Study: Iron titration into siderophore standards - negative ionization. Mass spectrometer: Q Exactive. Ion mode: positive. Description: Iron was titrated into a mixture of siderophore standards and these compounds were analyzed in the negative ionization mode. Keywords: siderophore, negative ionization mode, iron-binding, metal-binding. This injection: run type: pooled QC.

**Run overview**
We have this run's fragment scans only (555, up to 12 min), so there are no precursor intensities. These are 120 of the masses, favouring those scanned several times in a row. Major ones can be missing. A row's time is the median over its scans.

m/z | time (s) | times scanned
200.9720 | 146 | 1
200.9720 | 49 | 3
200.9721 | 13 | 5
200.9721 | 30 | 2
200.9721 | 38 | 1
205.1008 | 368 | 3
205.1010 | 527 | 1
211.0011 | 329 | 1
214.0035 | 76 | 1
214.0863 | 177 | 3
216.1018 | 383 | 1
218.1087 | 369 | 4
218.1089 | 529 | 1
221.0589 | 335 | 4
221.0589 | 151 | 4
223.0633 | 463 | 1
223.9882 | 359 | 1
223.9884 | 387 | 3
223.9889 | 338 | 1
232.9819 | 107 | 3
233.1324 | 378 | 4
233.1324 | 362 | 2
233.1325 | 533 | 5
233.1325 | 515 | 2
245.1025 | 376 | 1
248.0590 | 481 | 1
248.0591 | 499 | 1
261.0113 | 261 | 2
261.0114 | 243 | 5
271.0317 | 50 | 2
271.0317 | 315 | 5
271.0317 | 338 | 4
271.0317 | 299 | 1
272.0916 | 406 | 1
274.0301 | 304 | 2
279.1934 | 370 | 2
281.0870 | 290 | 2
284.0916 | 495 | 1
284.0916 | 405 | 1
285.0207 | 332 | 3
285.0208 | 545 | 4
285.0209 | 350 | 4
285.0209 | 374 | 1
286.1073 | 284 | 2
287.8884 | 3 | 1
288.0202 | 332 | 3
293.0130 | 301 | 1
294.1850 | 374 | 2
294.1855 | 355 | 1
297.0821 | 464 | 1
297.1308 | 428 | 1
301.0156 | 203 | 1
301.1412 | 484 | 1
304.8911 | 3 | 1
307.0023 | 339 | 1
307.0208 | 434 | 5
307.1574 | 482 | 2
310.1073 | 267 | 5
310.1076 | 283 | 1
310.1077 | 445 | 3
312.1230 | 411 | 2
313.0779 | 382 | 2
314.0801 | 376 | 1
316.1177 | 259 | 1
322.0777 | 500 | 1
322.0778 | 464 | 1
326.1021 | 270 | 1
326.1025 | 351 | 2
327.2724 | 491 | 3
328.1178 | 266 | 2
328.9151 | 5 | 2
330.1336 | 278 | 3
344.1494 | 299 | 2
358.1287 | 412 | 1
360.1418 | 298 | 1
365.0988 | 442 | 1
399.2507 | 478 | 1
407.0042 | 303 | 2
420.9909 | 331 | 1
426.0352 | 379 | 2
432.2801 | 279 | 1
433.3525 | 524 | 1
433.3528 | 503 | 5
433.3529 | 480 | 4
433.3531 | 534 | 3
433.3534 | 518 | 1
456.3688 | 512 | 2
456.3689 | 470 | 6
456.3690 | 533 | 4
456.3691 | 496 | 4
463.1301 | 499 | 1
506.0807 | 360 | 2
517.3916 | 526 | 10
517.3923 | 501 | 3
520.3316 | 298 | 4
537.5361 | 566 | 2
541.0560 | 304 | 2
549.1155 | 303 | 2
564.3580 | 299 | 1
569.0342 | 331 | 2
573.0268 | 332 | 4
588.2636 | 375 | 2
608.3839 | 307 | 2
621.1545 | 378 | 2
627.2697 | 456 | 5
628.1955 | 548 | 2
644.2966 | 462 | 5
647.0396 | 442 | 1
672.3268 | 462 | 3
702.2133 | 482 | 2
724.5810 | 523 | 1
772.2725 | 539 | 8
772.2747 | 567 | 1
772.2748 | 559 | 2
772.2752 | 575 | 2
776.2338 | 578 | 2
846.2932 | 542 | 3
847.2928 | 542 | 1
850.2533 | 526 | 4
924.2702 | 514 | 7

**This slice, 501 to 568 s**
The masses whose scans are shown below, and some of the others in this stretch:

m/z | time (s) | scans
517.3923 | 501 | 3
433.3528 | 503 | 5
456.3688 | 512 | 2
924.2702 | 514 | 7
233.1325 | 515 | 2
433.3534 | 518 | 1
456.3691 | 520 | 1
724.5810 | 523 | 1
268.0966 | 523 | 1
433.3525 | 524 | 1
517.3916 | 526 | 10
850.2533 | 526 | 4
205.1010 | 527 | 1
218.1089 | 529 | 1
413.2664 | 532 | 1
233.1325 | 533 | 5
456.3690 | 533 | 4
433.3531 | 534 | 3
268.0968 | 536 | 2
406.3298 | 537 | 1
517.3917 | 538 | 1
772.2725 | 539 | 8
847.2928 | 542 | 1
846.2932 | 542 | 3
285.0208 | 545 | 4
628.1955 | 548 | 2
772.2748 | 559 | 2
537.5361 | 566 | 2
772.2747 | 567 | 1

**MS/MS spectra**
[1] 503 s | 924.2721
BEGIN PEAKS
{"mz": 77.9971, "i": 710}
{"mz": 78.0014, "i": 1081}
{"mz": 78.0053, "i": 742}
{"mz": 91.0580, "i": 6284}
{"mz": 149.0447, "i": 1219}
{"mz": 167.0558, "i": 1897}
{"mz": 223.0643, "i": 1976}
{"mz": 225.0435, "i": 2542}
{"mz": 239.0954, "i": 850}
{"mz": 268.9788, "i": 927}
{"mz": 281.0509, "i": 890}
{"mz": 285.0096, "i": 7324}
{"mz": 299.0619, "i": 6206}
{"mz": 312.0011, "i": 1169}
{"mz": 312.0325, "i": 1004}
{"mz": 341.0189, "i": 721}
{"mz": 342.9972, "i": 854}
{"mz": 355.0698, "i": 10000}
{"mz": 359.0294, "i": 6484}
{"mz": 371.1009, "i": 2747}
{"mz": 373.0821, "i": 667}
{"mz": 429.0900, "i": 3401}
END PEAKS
Reads as siloxane background ion. (p = 0.95)

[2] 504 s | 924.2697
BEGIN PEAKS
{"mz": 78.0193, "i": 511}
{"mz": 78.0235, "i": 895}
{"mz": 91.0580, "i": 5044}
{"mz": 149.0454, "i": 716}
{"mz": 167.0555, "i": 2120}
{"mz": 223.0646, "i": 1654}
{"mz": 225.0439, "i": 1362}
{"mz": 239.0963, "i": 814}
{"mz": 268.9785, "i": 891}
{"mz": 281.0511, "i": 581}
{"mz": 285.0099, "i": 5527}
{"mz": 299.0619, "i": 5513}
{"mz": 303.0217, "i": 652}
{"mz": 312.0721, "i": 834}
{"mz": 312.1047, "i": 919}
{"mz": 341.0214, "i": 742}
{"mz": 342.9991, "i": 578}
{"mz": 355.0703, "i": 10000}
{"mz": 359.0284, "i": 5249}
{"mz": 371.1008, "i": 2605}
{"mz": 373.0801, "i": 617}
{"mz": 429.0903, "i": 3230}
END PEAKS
Reads as siloxane background ion. (p = 0.95)

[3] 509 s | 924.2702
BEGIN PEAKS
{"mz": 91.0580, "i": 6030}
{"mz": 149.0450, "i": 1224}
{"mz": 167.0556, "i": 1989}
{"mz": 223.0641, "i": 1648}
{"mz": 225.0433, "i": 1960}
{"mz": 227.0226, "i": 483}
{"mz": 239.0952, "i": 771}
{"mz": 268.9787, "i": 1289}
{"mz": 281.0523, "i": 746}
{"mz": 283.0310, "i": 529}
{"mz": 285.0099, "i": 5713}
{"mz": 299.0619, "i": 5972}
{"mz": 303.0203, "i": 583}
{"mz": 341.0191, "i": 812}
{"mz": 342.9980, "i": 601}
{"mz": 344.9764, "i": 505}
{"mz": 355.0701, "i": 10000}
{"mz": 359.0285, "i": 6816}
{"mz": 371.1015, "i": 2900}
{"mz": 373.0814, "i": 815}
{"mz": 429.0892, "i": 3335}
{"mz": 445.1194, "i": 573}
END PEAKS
Reads as siloxane background ion. (p = 0.95)

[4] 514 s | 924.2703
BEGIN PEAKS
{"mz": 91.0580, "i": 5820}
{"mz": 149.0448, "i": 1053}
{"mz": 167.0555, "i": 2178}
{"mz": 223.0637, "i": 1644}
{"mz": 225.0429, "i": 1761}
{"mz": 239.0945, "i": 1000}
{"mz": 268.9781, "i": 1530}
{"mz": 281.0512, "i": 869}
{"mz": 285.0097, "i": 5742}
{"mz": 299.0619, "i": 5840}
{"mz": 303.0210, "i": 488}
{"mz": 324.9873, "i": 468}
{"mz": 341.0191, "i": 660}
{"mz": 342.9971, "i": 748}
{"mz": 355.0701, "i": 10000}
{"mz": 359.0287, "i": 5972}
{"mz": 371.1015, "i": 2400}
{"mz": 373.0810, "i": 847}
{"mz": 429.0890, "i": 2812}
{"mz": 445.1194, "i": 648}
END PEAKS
Reads as siloxane background ion. (p = 0.95)

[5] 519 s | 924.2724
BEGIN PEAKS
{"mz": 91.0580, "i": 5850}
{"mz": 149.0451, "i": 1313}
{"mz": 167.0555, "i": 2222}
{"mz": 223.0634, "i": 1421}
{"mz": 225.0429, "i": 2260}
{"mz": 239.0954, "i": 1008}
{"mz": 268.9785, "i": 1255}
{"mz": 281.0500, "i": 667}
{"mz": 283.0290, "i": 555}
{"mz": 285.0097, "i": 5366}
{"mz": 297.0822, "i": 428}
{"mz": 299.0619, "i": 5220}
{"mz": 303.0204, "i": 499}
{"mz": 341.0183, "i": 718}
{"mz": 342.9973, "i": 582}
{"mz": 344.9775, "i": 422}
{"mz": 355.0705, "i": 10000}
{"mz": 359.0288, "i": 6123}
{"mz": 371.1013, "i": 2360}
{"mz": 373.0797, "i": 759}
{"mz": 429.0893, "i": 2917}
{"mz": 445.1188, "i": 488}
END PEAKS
Reads as siloxane background ion. (p = 0.95)

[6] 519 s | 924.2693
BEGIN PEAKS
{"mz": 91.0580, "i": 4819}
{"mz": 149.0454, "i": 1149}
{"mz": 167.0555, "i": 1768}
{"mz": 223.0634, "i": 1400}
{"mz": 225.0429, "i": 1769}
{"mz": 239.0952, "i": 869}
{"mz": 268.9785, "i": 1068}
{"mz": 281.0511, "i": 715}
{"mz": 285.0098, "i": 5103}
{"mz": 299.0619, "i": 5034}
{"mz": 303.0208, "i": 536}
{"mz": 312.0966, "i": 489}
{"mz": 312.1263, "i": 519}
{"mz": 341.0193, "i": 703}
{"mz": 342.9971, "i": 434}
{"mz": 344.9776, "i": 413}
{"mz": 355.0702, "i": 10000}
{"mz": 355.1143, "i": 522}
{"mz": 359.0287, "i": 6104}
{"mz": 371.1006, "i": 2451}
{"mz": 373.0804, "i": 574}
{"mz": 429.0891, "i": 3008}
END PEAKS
Reads as siloxane background ion. (p = 0.95)

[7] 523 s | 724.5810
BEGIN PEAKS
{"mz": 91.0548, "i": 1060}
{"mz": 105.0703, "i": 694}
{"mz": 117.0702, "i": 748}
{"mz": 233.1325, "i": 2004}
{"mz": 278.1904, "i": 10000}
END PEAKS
Fragments with one fitting formula: 117.0702 C9H9+, 105.0703 C8H9+, 91.0548 C7H7+.

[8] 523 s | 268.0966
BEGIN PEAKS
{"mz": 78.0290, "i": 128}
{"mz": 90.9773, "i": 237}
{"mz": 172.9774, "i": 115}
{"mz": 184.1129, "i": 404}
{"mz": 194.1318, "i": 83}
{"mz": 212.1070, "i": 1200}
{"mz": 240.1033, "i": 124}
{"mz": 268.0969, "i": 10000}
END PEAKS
Ion formula C16H14NO3+; adduct and structure open. (p = 1.00). Likely class: Coumarins and derivatives.
Peaks: m/z 268.0969 C16H14NO3+ (precursor); m/z 240.1033 C15H14NO2+ (CO lost); m/z 212.1070 C14H14NO+ (C2O2 lost); m/z 184.1129 C13H14N+ (C3O3 lost)

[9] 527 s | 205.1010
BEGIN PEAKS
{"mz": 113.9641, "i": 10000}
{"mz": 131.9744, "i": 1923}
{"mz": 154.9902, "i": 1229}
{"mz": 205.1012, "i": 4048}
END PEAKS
Ion formula probably C16H13+. Possibly formed in the source. Some main peaks are unassigned, so the spectrum may be mixed.

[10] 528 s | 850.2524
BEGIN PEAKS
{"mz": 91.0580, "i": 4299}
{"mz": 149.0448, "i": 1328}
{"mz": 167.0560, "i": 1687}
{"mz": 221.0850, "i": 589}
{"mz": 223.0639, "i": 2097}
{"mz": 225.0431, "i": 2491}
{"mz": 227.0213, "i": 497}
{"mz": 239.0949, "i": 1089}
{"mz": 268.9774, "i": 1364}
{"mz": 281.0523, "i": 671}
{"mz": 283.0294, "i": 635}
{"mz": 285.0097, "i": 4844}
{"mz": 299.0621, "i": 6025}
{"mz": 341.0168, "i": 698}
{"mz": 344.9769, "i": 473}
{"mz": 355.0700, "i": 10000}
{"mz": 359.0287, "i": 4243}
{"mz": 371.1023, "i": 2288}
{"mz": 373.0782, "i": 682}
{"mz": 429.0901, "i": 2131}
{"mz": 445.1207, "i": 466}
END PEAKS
Reads as siloxane background ion. (p = 0.95)

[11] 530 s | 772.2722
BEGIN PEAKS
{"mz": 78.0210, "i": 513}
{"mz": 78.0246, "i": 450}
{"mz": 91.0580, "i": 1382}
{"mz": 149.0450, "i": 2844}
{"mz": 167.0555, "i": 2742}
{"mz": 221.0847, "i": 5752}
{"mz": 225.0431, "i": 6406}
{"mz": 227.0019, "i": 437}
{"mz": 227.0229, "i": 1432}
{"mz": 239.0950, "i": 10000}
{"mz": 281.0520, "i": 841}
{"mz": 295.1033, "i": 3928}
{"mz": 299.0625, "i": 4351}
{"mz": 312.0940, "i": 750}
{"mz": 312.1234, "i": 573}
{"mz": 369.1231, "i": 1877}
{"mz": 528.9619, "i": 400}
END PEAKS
Reads as siloxane background ion. (p = 0.95)

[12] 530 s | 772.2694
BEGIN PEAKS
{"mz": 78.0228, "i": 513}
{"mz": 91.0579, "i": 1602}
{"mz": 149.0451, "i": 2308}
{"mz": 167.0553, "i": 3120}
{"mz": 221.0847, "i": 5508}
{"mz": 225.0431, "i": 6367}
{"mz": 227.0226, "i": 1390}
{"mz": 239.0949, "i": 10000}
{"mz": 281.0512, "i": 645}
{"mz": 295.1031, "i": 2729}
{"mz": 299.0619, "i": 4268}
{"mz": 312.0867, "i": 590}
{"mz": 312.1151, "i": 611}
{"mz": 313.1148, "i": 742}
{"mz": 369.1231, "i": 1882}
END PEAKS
Reads as siloxane background ion. (p = 0.95)

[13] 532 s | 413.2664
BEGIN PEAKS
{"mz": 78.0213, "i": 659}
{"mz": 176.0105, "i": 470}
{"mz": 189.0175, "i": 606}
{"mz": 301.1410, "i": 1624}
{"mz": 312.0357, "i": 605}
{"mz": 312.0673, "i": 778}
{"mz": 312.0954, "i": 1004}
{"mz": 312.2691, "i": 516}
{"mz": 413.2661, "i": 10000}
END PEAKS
Tentatively Dioctyl Phthalate, CCCCCCCCOC(=O)c1ccccc1C(=O)OCCCCCCCC or a related isomer (C24H38O4, [M+Na]+).

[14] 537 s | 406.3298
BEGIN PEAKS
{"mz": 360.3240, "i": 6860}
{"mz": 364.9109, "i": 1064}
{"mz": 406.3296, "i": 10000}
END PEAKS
Ion formula probably C23H45NNaO3+. (p = 0.78).
Candidates for C23H45NO3 [M+Na]+, with the chance of each: 0.16 Serinolamide A, CCCCCCCCCCCCCC=CCCC(=O)N(C)C(CO)COC; 0.03 11-(dodecanoylamino)undecanoic acid, CCCCCCCCCCCC(=O)NCCCCCCCCCCC(=O)O; 0.81 not listed
Peaks: m/z 406.3296 C23H45NNaO3+ (precursor); m/z 360.3240 C22H43NNaO+ (CH2O2 lost)

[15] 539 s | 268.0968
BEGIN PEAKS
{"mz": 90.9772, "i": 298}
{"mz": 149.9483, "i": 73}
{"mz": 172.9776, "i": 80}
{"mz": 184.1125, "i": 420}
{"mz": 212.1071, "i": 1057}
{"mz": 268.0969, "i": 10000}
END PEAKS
Ion formula C16H14NO3+; adduct and structure open. (p = 0.99).
Peaks: m/z 268.0969 C16H14NO3+ (precursor); m/z 212.1071 C14H14NO+ (C2O2 lost); m/z 184.1125 C13H14N+ (C3O3 lost)

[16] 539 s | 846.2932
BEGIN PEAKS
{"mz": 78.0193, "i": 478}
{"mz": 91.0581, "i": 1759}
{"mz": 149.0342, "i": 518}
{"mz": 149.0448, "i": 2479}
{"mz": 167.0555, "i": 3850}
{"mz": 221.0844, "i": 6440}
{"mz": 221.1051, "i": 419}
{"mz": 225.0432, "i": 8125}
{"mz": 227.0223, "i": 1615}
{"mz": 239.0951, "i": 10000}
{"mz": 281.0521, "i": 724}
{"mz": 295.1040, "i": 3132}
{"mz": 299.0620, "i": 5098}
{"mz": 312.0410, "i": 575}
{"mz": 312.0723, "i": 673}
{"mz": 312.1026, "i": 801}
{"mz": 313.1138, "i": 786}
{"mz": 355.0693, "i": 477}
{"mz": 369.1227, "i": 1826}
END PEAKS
Reads as siloxane background ion. (p = 0.95)

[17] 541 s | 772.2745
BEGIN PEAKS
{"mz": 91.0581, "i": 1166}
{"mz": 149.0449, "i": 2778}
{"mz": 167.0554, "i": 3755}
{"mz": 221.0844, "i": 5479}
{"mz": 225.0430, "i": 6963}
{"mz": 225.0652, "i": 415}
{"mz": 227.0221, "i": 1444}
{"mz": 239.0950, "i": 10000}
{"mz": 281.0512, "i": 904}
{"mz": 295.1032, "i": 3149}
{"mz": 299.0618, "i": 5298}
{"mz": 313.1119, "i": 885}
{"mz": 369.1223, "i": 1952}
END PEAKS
Reads as siloxane background ion. (p = 0.95)

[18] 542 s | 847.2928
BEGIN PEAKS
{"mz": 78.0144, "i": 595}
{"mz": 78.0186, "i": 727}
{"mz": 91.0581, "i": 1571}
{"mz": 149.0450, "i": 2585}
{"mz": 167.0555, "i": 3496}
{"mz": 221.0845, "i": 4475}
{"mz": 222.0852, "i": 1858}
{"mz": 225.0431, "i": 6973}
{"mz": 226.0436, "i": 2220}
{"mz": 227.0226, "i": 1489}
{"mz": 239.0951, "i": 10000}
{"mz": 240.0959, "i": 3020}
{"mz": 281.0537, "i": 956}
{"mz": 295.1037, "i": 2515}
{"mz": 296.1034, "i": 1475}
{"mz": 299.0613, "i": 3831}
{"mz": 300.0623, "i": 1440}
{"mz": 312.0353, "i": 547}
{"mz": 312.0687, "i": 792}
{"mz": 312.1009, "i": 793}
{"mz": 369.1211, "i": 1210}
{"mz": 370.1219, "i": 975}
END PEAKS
Reads as siloxane background ion. (p = 0.95)

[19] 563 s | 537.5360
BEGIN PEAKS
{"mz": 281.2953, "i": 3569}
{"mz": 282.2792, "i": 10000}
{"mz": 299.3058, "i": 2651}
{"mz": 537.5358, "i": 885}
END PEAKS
[M+H]+ of C34H68N2O2; probably N-[2-(hexadecanoylamino)ethyl]hexadecanamide, CCCCCCCCCCCCCCCC(=O)NCCNC(=O)CCCCCCCCCCCCCCC or a near isomer. (p = 0.73). Likely class: Fatty Acyls.
Peaks: m/z 537.5358 C34H69N2O2+ (precursor); m/z 299.3058 C18H39N2O+; m/z 282.2792 C18H36NO+; m/z 281.2953 C18H37N2+

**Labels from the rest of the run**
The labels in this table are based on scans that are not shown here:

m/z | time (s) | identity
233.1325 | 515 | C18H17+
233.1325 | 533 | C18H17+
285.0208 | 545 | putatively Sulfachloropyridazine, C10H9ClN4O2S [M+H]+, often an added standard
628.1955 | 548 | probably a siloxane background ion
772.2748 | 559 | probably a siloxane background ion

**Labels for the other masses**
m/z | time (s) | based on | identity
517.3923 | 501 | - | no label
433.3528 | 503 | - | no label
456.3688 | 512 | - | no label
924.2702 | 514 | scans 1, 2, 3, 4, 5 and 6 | probably a siloxane background ion
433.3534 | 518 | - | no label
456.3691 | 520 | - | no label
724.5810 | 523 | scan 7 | no label
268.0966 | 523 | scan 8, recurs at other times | C16H14NO3+ (perhaps background, or a peak's tail)
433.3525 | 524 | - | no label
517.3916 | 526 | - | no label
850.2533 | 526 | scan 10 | probably a siloxane background ion
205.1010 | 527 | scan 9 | tentatively C16H13+ (the spectrum may be mixed)
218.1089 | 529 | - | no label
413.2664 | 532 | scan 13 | tentatively Dioctyl Phthalate or an isomer, C24H38O4 [M+Na]+, usually a lab contaminant
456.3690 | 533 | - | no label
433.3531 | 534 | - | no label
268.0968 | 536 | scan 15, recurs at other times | C16H14NO3+ (perhaps background, or a peak's tail)
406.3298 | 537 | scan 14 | tentatively C23H45NNaO3+
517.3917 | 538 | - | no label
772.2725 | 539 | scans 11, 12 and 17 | probably a siloxane background ion
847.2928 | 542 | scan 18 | probably a siloxane background ion
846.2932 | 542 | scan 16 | probably a siloxane background ion
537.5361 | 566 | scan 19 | likely N-[2-(hexadecanoylamino)ethyl]hexadecanamide or an isomer, C34H68N2O2 [M+H]+, usually a lab contaminant
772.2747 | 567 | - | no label